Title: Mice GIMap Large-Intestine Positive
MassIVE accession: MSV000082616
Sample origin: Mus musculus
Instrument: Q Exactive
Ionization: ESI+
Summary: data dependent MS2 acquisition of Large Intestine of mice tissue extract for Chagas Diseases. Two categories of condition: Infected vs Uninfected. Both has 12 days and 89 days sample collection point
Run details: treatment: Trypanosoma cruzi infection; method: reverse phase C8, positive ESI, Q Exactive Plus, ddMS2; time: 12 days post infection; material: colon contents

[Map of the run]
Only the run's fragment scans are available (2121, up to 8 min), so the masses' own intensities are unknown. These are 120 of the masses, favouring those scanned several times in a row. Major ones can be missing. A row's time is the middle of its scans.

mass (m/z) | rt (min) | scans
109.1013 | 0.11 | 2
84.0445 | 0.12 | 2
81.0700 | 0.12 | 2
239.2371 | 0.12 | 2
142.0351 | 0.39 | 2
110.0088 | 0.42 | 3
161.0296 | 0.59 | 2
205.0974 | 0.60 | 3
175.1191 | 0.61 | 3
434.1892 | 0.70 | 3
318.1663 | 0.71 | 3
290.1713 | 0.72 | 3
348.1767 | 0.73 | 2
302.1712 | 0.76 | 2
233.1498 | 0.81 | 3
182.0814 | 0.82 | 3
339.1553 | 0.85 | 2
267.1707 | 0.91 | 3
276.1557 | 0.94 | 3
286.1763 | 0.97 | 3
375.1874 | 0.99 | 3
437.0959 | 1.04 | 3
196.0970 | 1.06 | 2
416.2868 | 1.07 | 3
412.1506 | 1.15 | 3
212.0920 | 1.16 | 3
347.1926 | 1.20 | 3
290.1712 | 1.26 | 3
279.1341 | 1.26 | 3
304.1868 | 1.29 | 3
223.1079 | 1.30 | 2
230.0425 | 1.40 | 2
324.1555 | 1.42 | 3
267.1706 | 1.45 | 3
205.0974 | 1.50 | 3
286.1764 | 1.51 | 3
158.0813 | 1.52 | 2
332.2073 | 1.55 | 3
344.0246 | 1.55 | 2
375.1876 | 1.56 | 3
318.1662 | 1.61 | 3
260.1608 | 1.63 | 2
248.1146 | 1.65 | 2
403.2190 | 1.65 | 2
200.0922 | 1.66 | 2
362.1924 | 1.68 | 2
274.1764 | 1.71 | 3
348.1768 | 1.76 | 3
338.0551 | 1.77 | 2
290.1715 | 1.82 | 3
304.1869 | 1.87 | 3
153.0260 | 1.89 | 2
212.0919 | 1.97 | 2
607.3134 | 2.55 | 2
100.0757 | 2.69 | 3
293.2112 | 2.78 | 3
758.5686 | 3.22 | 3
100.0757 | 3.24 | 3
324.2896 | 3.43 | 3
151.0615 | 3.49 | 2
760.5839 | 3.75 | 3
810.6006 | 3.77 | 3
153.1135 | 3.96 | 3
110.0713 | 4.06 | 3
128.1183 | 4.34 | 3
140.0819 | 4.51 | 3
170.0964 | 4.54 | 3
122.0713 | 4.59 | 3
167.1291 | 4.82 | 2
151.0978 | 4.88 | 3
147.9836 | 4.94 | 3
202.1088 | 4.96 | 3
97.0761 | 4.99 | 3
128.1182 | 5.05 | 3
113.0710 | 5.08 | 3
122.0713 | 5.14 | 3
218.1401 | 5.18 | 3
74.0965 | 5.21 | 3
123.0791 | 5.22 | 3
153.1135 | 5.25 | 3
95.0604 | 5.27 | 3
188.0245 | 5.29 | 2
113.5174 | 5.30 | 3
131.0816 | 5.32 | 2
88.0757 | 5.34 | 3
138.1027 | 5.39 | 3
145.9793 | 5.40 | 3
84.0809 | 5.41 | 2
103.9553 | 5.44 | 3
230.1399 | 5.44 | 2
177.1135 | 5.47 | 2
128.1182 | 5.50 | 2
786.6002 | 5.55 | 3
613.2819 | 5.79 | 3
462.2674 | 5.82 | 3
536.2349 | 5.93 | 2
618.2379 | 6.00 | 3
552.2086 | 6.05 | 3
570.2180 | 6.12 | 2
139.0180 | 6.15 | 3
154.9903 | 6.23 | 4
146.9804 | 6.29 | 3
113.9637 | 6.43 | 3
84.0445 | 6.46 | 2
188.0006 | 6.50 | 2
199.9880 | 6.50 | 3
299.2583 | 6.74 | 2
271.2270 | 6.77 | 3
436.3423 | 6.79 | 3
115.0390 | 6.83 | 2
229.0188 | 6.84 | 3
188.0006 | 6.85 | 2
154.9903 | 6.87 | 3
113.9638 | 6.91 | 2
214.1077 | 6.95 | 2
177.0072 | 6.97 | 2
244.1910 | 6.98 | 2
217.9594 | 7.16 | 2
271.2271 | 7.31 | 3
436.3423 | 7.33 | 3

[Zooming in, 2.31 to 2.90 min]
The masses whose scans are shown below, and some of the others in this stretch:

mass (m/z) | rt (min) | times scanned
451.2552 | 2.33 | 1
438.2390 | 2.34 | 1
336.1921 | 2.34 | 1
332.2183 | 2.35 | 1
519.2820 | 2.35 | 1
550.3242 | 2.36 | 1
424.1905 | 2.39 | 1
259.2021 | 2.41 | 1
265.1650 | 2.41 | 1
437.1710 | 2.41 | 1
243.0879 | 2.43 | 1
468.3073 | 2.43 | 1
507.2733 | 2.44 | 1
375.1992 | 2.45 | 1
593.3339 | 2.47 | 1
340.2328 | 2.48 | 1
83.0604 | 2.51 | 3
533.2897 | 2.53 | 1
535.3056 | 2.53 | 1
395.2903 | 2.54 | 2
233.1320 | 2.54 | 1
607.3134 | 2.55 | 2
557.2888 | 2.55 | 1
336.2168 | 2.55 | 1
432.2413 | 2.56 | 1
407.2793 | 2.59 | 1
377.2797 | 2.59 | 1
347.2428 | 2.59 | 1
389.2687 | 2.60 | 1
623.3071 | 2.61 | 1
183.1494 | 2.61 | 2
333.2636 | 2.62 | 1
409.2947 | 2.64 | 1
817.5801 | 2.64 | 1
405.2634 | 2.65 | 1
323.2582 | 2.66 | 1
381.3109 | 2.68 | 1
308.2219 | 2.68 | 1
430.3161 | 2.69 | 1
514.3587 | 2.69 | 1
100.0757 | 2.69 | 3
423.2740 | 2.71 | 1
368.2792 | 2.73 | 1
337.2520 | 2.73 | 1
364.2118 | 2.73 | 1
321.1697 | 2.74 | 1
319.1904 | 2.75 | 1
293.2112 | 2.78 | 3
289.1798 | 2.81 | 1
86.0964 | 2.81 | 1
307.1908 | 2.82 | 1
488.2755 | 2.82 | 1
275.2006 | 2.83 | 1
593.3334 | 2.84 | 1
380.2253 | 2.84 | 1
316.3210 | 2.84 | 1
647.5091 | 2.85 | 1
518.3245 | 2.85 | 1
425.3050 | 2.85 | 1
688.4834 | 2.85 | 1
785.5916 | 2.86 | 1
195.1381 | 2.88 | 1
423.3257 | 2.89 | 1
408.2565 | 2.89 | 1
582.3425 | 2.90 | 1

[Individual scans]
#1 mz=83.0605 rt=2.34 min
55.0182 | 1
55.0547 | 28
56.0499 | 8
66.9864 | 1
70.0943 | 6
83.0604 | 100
Ion C4H7N2+, likely [M+H]+ of C4H6N2; structure open.

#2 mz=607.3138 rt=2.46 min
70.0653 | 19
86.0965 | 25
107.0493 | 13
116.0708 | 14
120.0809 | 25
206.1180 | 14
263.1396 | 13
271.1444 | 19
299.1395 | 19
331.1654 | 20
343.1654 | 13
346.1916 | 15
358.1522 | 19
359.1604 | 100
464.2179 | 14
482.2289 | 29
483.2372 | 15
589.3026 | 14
Ion C33H43N4O7+, likely [M+H]+ of C33H42N4O7; structure open. Estimated probability 0.78. Likely class: Tetrapyrroles and derivatives.
Peak assignments: 70.0653 C4H8N+; 86.0965 C5H12N+; 107.0493 C7H7O+; 116.0708 C5H10NO2+; 120.0809 C8H10N+; 206.1180 C12H16NO2+; 263.1396 C14H19N2O3+; 271.1444 C16H19N2O2+; 299.1395 C17H19N2O3+; 331.1654 C18H23N2O4+; 343.1654 C19H23N2O4+; 346.1916 C22H24N3O+; 358.1522 C19H22N2O5+•; 359.1604 C19H23N2O5+; 464.2179 C26H30N3O5+ (C7H13NO2 lost); 482.2289 C26H32N3O6+ (C7H11NO lost); 483.2372 C28H35O7+ (C5H8N4 lost); 589.3026 C33H41N4O6+ (H2O lost)

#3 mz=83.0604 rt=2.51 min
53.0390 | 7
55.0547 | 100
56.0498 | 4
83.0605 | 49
Ion C4H7N2+, likely [M+H]+ of C4H6N2; structure open.

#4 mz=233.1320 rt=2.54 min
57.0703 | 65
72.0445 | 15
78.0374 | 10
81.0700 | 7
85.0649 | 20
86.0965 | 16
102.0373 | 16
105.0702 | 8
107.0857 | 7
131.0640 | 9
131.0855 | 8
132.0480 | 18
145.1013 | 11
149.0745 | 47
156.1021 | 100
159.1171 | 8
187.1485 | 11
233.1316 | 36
Ion C10H21N2O2S+, likely [M+H]+ of C10H20N2O2S; structure open. Estimated probability 0.96.
Candidates for C10H20N2O2S [M+H]+, with the chance of each: 0.15 CCC(C)C(=O)NCCC(=O)NCCS (in silico); 0.85 not listed
Peak assignments: 57.0703 C4H9+ (C6H12N2O2S lost); 72.0445 C3H6NO+ (C7H15NOS lost); 78.0374 C2H8NS+ (C8H13NO2 lost); 81.0700 C6H9+ (C4H12N2O2S lost); 85.0649 C5H9O+ (C5H12N2OS lost); 86.0965 C5H12N+ (C5H9NO2S lost); 102.0373 C4H8NS+ (C6H13NO2 lost); 105.0702 C8H9+; 107.0857 C8H11+; 131.0640 C5H11N2S+ (C5H10O2 lost); 131.0855 C10H11+; 132.0480 C5H10NOS+ (C5H11NO lost); 149.0745 C5H13N2OS+ (C5H8O lost); 156.1021 C8H14NO2+ (C2H7NS lost); 233.1316 C10H21N2O2S+ precursor

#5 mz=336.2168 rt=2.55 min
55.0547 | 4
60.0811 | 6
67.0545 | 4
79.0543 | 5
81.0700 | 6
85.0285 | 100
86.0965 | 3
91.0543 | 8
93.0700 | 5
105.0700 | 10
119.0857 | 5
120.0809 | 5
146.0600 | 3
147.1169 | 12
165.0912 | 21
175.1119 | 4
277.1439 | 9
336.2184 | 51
Composition C19H30NO4+; not identified further. Estimated probability 1.00. Likely class: Fatty Acyls.
Peak assignments: 60.0811 C3H10N+; 79.0543 C6H7+; 81.0700 C6H9+; 85.0285 C4H5O2+; 91.0543 C7H7+; 93.0700 C7H9+; 105.0700 C8H9+; 119.0857 C9H11+; 120.0809 C8H10N+; 147.1169 C11H15+ (C8H15NO4 lost); 165.0912 C10H13O2+ (C9H17NO2 lost); 277.1439 C16H21O4+ (C3H9N lost); 336.2184 C19H30NO4+ precursor

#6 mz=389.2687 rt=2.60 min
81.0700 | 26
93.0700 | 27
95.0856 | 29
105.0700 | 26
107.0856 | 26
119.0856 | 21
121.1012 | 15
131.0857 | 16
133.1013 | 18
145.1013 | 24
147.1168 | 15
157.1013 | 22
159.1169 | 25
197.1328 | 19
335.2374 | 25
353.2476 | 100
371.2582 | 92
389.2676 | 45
Composition C24H37O4+; not identified further. Estimated probability 1.00.
Peak assignments: 81.0700 C6H9+; 93.0700 C7H9+; 95.0856 C7H11+; 105.0700 C8H9+; 107.0856 C8H11+; 119.0856 C9H11+; 121.1012 C9H13+; 131.0857 C10H11+; 133.1013 C10H13+; 145.1013 C11H13+; 147.1168 C11H15+; 157.1013 C12H13+; 159.1169 C12H15+; 197.1328 C15H17+ (C9H20O4 lost); 335.2374 C24H31O+ (3 H2O lost); 353.2476 C24H33O2+ (2 H2O lost); 371.2582 C24H35O3+ (H2O lost); 389.2676 C24H37O4+ precursor

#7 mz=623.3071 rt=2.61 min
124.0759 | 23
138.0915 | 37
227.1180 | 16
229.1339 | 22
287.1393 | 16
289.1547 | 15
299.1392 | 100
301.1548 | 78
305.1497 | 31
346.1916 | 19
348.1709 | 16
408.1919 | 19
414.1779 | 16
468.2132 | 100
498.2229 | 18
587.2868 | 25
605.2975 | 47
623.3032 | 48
Ion C33H43N4O8+, likely [M+H]+ of C33H42N4O8; structure open. Estimated probability 0.93.
Peak assignments: 124.0759 C7H10NO+; 138.0915 C8H12NO+; 227.1180 C14H15N2O+; 229.1339 C14H17N2O+; 287.1393 C16H19N2O3+; 289.1547 C16H21N2O3+; 299.1392 C17H19N2O3+; 301.1548 C17H21N2O3+; 305.1497 C16H21N2O4+; 346.1916 C22H24N3O+; 348.1709 C21H22N3O2+; 408.1919 C23H26N3O4+; 414.1779 C22H26N2O6+•; 468.2132 C25H30N3O6+ (C8H13NO2 lost); 498.2229 C26H32N3O7+ (C7H11NO lost); 587.2868 C33H39N4O6+ (2 H2O lost); 605.2975 C33H41N4O7+ (H2O lost); 623.3032 C33H43N4O8+ precursor

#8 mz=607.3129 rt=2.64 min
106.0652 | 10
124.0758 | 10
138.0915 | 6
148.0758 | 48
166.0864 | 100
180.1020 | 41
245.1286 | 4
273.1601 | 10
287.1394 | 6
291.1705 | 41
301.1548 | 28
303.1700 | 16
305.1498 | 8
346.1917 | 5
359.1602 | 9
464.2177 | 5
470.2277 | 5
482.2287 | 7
Ion C33H43N4O7+, likely [M+H]+ of C33H42N4O7; structure open. Estimated probability 0.93. Likely class: Tetrapyrroles and derivatives.
Peak assignments: 106.0652 C7H8N+; 124.0758 C7H10NO+; 138.0915 C8H12NO+; 148.0758 C9H10NO+; 166.0864 C9H12NO2+; 180.1020 C10H14NO2+; 273.1601 C16H21N2O2+; 287.1394 C16H19N2O3+; 291.1705 C16H23N2O3+; 301.1548 C17H21N2O3+; 303.1700 C17H23N2O3+; 305.1498 C16H21N2O4+; 346.1917 C22H24N3O+; 359.1602 C19H23N2O5+; 464.2177 C26H30N3O5+ (C7H13NO2 lost); 470.2277 C25H32N3O6+ (C8H11NO lost); 482.2287 C26H32N3O6+ (C7H11NO lost)

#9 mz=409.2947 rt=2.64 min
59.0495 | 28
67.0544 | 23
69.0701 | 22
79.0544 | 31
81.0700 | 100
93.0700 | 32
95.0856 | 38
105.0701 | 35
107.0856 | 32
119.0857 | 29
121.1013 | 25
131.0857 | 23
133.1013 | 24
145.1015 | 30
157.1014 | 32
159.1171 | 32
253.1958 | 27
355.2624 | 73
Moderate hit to cholic acid, CC(CCC(=O)O)C1CCC2C3C(O)CC4CC(O)CCC4(C)C3CC(O)C12C; C24H40O5 as [M+H]+. The formula is firmer than the structure.
Peak assignments: 67.0544 C5H7+; 69.0701 C5H9+; 79.0544 C6H7+; 81.0700 C6H9+; 93.0700 C7H9+; 95.0856 C7H11+; 105.0701 C8H9+; 107.0856 C8H11+; 119.0857 C9H11+; 121.1013 C9H13+; 131.0857 C10H11+; 133.1013 C10H13+; 145.1015 C11H13+; 157.1014 C12H13+; 159.1171 C12H15+

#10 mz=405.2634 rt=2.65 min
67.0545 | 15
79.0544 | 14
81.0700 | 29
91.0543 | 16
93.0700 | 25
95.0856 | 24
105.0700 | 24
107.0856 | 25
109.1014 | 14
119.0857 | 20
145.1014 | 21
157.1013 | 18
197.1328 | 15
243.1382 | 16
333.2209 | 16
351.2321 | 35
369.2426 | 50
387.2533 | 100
Composition C24H37O5+; not identified further. Estimated probability 1.00.
Peak assignments: 67.0545 C5H7+; 79.0544 C6H7+; 81.0700 C6H9+; 91.0543 C7H7+; 93.0700 C7H9+; 95.0856 C7H11+; 105.0700 C8H9+; 107.0856 C8H11+; 109.1014 C8H13+; 119.0857 C9H11+; 145.1014 C11H13+; 157.1013 C12H13+; 197.1328 C15H17+; 243.1382 C16H19O2+ (C8H18O3 lost); 333.2209 C24H29O+; 351.2321 C24H31O2+ (3 H2O lost); 369.2426 C24H33O3+ (2 H2O lost); 387.2533 C24H35O4+ (H2O lost)

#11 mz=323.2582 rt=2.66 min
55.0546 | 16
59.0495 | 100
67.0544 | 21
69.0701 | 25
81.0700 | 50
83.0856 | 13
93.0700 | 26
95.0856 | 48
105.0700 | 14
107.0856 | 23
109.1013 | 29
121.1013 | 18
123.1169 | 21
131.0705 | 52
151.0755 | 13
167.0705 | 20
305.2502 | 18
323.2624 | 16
Ion C20H35O3+, likely [M+H]+ of C20H34O3; structure open. Estimated probability 0.82.
Peak assignments: 55.0546 C4H7+; 59.0495 C3H7O+; 67.0544 C5H7+; 69.0701 C5H9+; 81.0700 C6H9+; 83.0856 C6H11+; 93.0700 C7H9+; 95.0856 C7H11+; 105.0700 C8H9+; 107.0856 C8H11+; 109.1013 C8H13+; 121.1013 C9H13+; 123.1169 C9H15+; 131.0705 C6H11O3+ (C14H24 lost); 151.0755 C9H11O2+ (C11H24O lost); 167.0705 C9H11O3+ (C11H24 lost)

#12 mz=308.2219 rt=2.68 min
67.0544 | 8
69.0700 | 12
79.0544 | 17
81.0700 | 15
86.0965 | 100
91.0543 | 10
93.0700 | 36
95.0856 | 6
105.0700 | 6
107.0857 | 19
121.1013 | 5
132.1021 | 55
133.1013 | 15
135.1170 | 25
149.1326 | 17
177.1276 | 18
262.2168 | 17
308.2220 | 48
Composition C18H30NO3+; not identified further. Estimated probability 1.00. Likely class: Carboxylic acids and derivatives.
Candidates for C18H31NO4 [M+H-H2O]+, with the chance of each: 0.20 N-[[3-Hydroxy-2-(2-pentenyl)cyclopentyl]acetyl]isoleucine, CCC=CCC1C(O)CCC1CC(=O)NC(C(=O)O)C(C)CC; 0.80 not listed
Peak assignments: 67.0544 C5H7+; 69.0700 C5H9+; 79.0544 C6H7+; 81.0700 C6H9+; 86.0965 C5H12N+; 91.0543 C7H7+; 93.0700 C7H9+; 95.0856 C7H11+; 105.0700 C8H9+; 107.0857 C8H11+; 121.1013 C9H13+ (C9H17NO3 lost); 132.1021 C6H14NO2+ (C12H16O lost); 133.1013 C10H13+ (C8H17NO3 lost); 135.1170 C10H15+ (C8H15NO3 lost); 149.1326 C11H17+ (C7H13NO3 lost); 177.1276 C12H17O+ (C6H13NO2 lost); 262.2168 C17H28NO+ (CH2O2 lost); 308.2220 C18H30NO3+ precursor

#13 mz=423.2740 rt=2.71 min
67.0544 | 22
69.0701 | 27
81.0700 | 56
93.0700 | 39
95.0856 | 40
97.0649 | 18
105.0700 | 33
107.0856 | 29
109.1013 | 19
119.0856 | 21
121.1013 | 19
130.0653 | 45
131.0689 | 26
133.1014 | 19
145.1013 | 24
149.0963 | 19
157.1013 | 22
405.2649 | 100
Small ions: 157.1013 C12H13+, 149.0963 C10H13O+, 145.1013 C11H13+, 133.1014 C10H13+, 130.0653 C9H8N+, 121.1013 C9H13+, 119.0856 C9H11+, 109.1013 C8H13+, 107.0856 C8H11+, 105.0700 C8H9+, 97.0649 C6H9O+, 95.0856 C7H11+, 93.0700 C7H9+, 81.0700 C6H9+, 69.0701 C5H9+, 67.0544 C5H7+.

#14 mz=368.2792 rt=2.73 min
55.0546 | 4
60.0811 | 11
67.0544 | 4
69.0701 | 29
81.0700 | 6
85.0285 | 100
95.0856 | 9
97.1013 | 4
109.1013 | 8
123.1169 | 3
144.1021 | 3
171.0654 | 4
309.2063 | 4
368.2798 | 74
[M+H]+ of CAR 14:2, C21H37NO4 (rule-based lipid annotation). Double-bond position and branching are not determined.
Peak assignments: 55.0546 C4H7+; 60.0811 C3H10N+; 67.0544 C5H7+; 69.0701 C5H9+; 81.0700 C6H9+; 85.0285 C4H5O2+; 95.0856 C7H11+; 97.1013 C7H13+; 109.1013 C8H13+; 309.2063 C18H29O4+ (C3H9N lost); 368.2798 C21H38NO4+ precursor

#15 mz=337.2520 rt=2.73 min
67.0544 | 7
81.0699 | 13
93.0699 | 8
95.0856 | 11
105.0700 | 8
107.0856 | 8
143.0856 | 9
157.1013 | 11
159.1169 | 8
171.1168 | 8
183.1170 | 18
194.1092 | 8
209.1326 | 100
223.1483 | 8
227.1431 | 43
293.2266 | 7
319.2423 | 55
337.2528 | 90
Best ion formula, uncertain: C24H33O+. Possibly formed in the source. Estimated probability 0.84.
Peak assignments: 67.0544 C5H7+; 81.0699 C6H9+; 93.0699 C7H9+; 95.0856 C7H11+; 105.0700 C8H9+; 107.0856 C8H11+; 143.0856 C11H11+ (C13H22O lost); 157.1013 C12H13+ (C12H20O lost); 159.1169 C12H15+ (C12H18O lost); 171.1168 C13H15+ (C11H18O lost); 183.1170 C14H15+ (C10H18O lost); 209.1326 C16H17+ (C8H16O lost); 223.1483 C17H19+ (C7H14O lost); 227.1431 C16H19O+ (C8H14 lost); 293.2266 C22H29+ (C2H4O lost); 319.2423 C24H31+ (H2O lost); 337.2528 C24H33O+ precursor

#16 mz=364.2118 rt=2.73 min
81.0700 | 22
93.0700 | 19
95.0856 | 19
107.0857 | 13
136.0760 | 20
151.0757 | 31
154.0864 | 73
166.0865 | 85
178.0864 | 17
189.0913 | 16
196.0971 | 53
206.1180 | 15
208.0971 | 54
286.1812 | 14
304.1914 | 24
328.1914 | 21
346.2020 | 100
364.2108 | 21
Ion C20H30NO5+, likely [M+H]+ of C20H29NO5; structure open. Estimated probability 0.75.
Peak assignments: 81.0700 C6H9+; 93.0700 C7H9+; 95.0856 C7H11+; 107.0857 C8H11+; 136.0760 C8H10NO+; 151.0757 C9H11O2+; 154.0864 C8H12NO2+; 166.0865 C9H12NO2+ (C11H18O3 lost); 178.0864 C10H12NO2+ (C10H18O3 lost); 189.0913 C12H13O2+ (C8H17NO3 lost); 196.0971 C10H14NO3+ (C10H16O2 lost); 206.1180 C12H16NO2+ (C8H14O3 lost); 208.0971 C11H14NO3+ (C9H16O2 lost); 286.1812 C18H24NO2+ (C2H6O3 lost); 304.1914 C18H26NO3+ (C2H4O2 lost); 328.1914 C20H26NO3+ (2 H2O lost); 346.2020 C20H28NO4+ (H2O lost); 364.2108 C20H30NO5+ precursor

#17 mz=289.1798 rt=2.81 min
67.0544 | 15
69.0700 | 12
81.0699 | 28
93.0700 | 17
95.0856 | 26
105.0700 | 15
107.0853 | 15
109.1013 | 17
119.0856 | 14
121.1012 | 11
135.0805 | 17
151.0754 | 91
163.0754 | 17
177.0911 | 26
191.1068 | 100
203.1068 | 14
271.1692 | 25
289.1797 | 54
Composition C18H25O3+; not identified further. Estimated probability 0.99.
Peak assignments: 67.0544 C5H7+; 69.0700 C5H9+; 81.0699 C6H9+; 93.0700 C7H9+ (C11H16O3 lost); 95.0856 C7H11+ (C11H14O3 lost); 105.0700 C8H9+ (C10H16O3 lost); 107.0853 C8H11+ (C10H14O3 lost); 109.1013 C8H13+ (C10H12O3 lost); 119.0856 C9H11+ (C9H14O3 lost); 121.1012 C9H13+ (C9H12O3 lost); 135.0805 C9H11O+ (C9H14O2 lost); 151.0754 C9H11O2+ (C9H14O lost); 163.0754 C10H11O2+ (C8H14O lost); 177.0911 C11H13O2+ (C7H12O lost); 191.1068 C12H15O2+ (C6H10O lost); 203.1068 C13H15O2+ (C5H10O lost); 271.1692 C18H23O2+ (H2O lost); 289.1797 C18H25O3+ precursor

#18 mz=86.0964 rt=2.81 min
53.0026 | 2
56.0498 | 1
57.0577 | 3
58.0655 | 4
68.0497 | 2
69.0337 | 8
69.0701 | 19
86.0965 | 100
Ion C5H12N+, likely [M+H]+ of C5H11N; structure open. Estimated probability 0.80.
Candidates for C5H11N [M+H]+, with the chance of each: 0.11 pentan-2-imine, CCCC(C)=N; 0.10 Piperidine, C1CCNCC1; 0.79 not listed
Peak assignments: 56.0498 C3H6N+ (C2H6 lost); 58.0655 C3H8N+ (C2H4 lost); 69.0701 C5H9+ (NH3 lost); 86.0965 C5H12N+ precursor

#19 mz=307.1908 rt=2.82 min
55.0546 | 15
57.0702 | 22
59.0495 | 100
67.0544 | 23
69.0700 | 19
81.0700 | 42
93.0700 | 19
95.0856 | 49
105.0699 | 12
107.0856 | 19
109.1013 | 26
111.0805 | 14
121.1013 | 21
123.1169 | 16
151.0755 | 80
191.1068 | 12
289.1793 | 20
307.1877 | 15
Composition C18H27O4+; not identified further. Estimated probability 0.98.
Peak assignments: 55.0546 C4H7+; 57.0702 C4H9+; 59.0495 C3H7O+; 67.0544 C5H7+; 69.0700 C5H9+; 81.0700 C6H9+; 93.0700 C7H9+; 95.0856 C7H11+; 105.0699 C8H9+; 107.0856 C8H11+; 109.1013 C8H13+ (C10H14O4 lost); 111.0805 C7H11O+ (C11H16O3 lost); 121.1013 C9H13+ (C9H14O4 lost); 123.1169 C9H15+ (C9H12O4 lost); 151.0755 C9H11O2+ (C9H16O2 lost); 191.1068 C12H15O2+ (C6H12O2 lost); 289.1793 C18H25O3+ (H2O lost); 307.1877 C18H27O4+ precursor

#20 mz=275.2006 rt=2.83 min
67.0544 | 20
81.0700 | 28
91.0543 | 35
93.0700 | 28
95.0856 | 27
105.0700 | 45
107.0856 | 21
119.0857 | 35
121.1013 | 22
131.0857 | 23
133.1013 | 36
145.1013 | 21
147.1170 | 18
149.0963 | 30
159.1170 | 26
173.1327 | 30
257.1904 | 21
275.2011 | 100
Composition C18H27O2+; not identified further. Estimated probability 1.00.
Peak assignments: 67.0544 C5H7+; 81.0700 C6H9+ (C12H18O2 lost); 91.0543 C7H7+ (C11H20O2 lost); 93.0700 C7H9+ (C11H18O2 lost); 95.0856 C7H11+ (C11H16O2 lost); 105.0700 C8H9+ (C10H18O2 lost); 107.0856 C8H11+ (C10H16O2 lost); 119.0857 C9H11+ (C9H16O2 lost); 121.1013 C9H13+ (C9H14O2 lost); 131.0857 C10H11+ (C8H16O2 lost); 133.1013 C10H13+ (C8H14O2 lost); 145.1013 C11H13+ (C7H14O2 lost); 147.1170 C11H15+ (C7H12O2 lost); 149.0963 C10H13O+ (C8H14O lost); 159.1170 C12H15+ (C6H12O2 lost); 173.1327 C13H17+ (C5H10O2 lost); 257.1904 C18H25O+ (H2O lost); 275.2011 C18H27O2+ precursor

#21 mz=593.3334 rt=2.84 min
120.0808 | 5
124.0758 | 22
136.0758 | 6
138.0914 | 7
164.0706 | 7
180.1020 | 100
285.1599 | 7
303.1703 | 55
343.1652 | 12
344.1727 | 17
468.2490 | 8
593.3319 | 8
[M+H]+ of C33H44N4O6, probably Urobilinogen, CCC1=C(C)C(Cc2[nH]c(Cc3[nH]c(CC4NC(=O)C(C)=C4CC)c(C)c3CCC(=O)O)c(CCC(=O)O)c2C)NC1=O. Estimated probability 0.71. Likely class: Tetrapyrroles and derivatives.
Candidates for C33H44N4O6 [M+H]+, with the chance of each: 0.71 Urobilinogen, CCC1=C(C)C(Cc2[nH]c(Cc3[nH]c(CC4NC(=O)C(C)=C4CC)c(C)c3CCC(=O)O)c(CCC(=O)O)c2C)NC1=O; 0.06 CCC1=C(C)C(Cc2[nH]c(Cc3[nH]c(CC4NC(=O)C(CC)=C4C)c(C)c3CCC(=O)O)c(CCC(=O)O)c2C)NC1=O; 0.23 not listed
Peak assignments: 120.0808 C8H10N+; 124.0758 C7H10NO+; 136.0758 C8H10NO+; 138.0914 C8H12NO+; 164.0706 C9H10NO2+; 180.1020 C10H14NO2+; 285.1599 C17H21N2O2+; 303.1703 C17H23N2O3+; 343.1652 C19H23N2O4+; 344.1727 C19H24N2O4+•; 468.2490 C26H34N3O5+ (C7H11NO lost); 593.3319 C33H45N4O6+ precursor

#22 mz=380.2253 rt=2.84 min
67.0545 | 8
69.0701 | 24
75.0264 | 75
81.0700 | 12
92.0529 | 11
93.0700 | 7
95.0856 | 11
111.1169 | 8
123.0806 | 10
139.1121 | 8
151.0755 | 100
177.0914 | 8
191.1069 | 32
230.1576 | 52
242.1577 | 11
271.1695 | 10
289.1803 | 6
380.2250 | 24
Ion C21H34NO3S+, likely [M+H]+ of C21H33NO3S; structure open. Estimated probability 0.98. Likely class: Benzopyrans.
Candidates for C21H33NO3S [M+H]+, with the chance of each: 0.21 CSCCNC(=O)C(C)CCCC1(C)CCc2cc(O)c(C)c(C)c2O1 (in silico); 0.79 not listed
Peak assignments: 67.0545 C5H7+; 69.0701 C5H9+; 75.0264 C3H7S+; 81.0700 C6H9+; 92.0529 C3H10NS+; 93.0700 C7H9+; 95.0856 C7H11+; 111.1169 C8H15+; 123.0806 C8H11O+; 139.1121 C9H15O+; 151.0755 C9H11O2+; 177.0914 C11H13O2+; 191.1069 C12H15O2+ (C9H19NOS lost); 230.1576 C12H24NOS+ (C9H10O2 lost); 242.1577 C13H24NOS+ (C8H10O2 lost); 271.1695 C18H23O2+; 289.1803 C18H25O3+ (C3H9NS lost); 380.2250 C21H34NO3S+ precursor

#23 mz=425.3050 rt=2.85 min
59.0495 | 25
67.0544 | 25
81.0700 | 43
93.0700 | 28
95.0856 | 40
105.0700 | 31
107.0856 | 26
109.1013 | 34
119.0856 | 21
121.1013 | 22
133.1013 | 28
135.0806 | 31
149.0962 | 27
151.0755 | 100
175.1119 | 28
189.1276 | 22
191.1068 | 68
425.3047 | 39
Composition C28H41O3+; not identified further. Estimated probability 0.99.
Peak assignments: 59.0495 C3H7O+; 67.0544 C5H7+; 81.0700 C6H9+; 93.0700 C7H9+; 95.0856 C7H11+; 105.0700 C8H9+; 107.0856 C8H11+; 109.1013 C8H13+; 119.0856 C9H11+; 121.1013 C9H13+; 133.1013 C10H13+; 135.0806 C9H11O+; 149.0962 C10H13O+; 151.0755 C9H11O2+; 175.1119 C12H15O+; 189.1276 C13H17O+; 191.1068 C12H15O2+; 425.3047 C28H41O3+ precursor

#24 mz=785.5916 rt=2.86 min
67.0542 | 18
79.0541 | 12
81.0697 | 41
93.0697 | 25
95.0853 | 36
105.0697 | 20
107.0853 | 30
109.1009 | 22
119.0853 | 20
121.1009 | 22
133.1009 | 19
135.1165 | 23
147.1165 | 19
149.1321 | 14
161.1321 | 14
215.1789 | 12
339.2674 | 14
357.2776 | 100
Composition C48H81O8+; not identified further. Estimated probability 1.00. Likely class: Steroids and steroid derivatives.
Peak assignments: 67.0542 C5H7+; 79.0541 C6H7+; 81.0697 C6H9+; 93.0697 C7H9+; 95.0853 C7H11+; 105.0697 C8H9+; 107.0853 C8H11+; 109.1009 C8H13+; 119.0853 C9H11+; 121.1009 C9H13+; 133.1009 C10H13+; 135.1165 C10H15+; 147.1165 C11H15+; 149.1321 C11H17+; 161.1321 C12H17+; 215.1789 C16H23+; 339.2674 C24H35O+

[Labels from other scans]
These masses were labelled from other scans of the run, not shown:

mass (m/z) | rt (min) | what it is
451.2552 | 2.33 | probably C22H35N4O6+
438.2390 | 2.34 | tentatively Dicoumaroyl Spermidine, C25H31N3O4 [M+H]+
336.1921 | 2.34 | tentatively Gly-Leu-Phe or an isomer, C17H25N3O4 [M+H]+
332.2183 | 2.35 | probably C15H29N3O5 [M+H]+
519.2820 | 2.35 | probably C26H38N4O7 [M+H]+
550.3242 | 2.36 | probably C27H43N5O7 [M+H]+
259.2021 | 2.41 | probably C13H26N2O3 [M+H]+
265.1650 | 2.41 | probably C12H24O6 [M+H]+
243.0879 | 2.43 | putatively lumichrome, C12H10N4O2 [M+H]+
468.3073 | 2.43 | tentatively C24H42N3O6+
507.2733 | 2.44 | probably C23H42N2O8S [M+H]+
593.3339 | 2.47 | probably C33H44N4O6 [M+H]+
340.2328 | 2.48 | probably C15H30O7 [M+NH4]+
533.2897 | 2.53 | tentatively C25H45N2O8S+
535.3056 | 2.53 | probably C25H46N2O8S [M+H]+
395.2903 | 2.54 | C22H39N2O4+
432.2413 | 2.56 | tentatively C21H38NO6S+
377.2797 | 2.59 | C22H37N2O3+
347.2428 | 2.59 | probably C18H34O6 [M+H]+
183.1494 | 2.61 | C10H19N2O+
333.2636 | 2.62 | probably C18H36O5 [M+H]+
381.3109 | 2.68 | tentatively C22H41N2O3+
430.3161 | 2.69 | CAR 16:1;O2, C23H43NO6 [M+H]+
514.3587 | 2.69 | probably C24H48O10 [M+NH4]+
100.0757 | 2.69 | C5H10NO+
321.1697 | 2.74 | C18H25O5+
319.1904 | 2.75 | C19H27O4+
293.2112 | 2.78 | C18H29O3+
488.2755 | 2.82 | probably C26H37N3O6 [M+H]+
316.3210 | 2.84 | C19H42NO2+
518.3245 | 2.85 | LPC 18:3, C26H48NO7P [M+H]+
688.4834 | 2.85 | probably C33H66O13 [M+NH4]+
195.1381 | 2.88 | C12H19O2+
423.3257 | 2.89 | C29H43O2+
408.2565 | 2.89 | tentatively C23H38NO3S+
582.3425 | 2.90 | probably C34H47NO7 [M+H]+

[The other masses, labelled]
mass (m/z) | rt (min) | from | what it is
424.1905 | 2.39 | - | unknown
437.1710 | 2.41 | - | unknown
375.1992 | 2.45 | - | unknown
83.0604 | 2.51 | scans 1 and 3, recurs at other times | probably C4H6N2 [M+H]+ (perhaps background, or a peak's tail)
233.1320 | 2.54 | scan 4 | probably C10H20N2O2S [M+H]+
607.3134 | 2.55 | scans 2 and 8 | probably C33H42N4O7 [M+H]+
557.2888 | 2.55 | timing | probably [M+Na]+ of the molecule that gives 535.3056 (C25H46N2O8S)
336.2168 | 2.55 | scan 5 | C19H30NO4+
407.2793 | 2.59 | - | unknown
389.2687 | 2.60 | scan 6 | C24H37O4+
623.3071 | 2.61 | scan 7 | probably C33H42N4O8 [M+H]+
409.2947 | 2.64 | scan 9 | tentatively cholic acid or an isomer, C24H40O5 [M+H]+
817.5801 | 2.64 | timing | probably [2M+H]+ of the molecule that gives 409.2947 (tentatively cholic acid or an isomer)
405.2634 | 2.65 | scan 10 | C24H37O5+
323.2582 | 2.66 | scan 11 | probably C20H34O3 [M+H]+
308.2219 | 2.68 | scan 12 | C18H30NO3+
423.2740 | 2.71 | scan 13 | unknown
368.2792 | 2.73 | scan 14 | CAR 14:2, C21H37NO4 [M+H]+
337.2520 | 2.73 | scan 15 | tentatively C24H33O+
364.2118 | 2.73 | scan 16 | probably C20H29NO5 [M+H]+
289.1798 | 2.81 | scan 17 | C18H25O3+
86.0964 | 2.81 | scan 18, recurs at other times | probably C5H11N [M+H]+ (perhaps background, or a peak's tail)
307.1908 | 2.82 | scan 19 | C18H27O4+
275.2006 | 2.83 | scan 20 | C18H27O2+
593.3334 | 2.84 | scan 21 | likely Urobilinogen, C33H44N4O6 [M+H]+
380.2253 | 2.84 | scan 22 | probably C21H33NO3S [M+H]+
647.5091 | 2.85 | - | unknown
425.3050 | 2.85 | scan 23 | C28H41O3+
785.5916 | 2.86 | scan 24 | C48H81O8+

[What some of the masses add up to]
- At 2.53 min, 2 masses probably come from one molecule, C25H46N2O8S: 535.3056 [M+H]+ and 557.2888 [M+Na]+.
- At 2.64 min, 2 masses probably come from one molecule, tentatively cholic acid or an isomer (C24H40O5): 409.2947 [M+H]+ and 817.5801 [2M+H]+.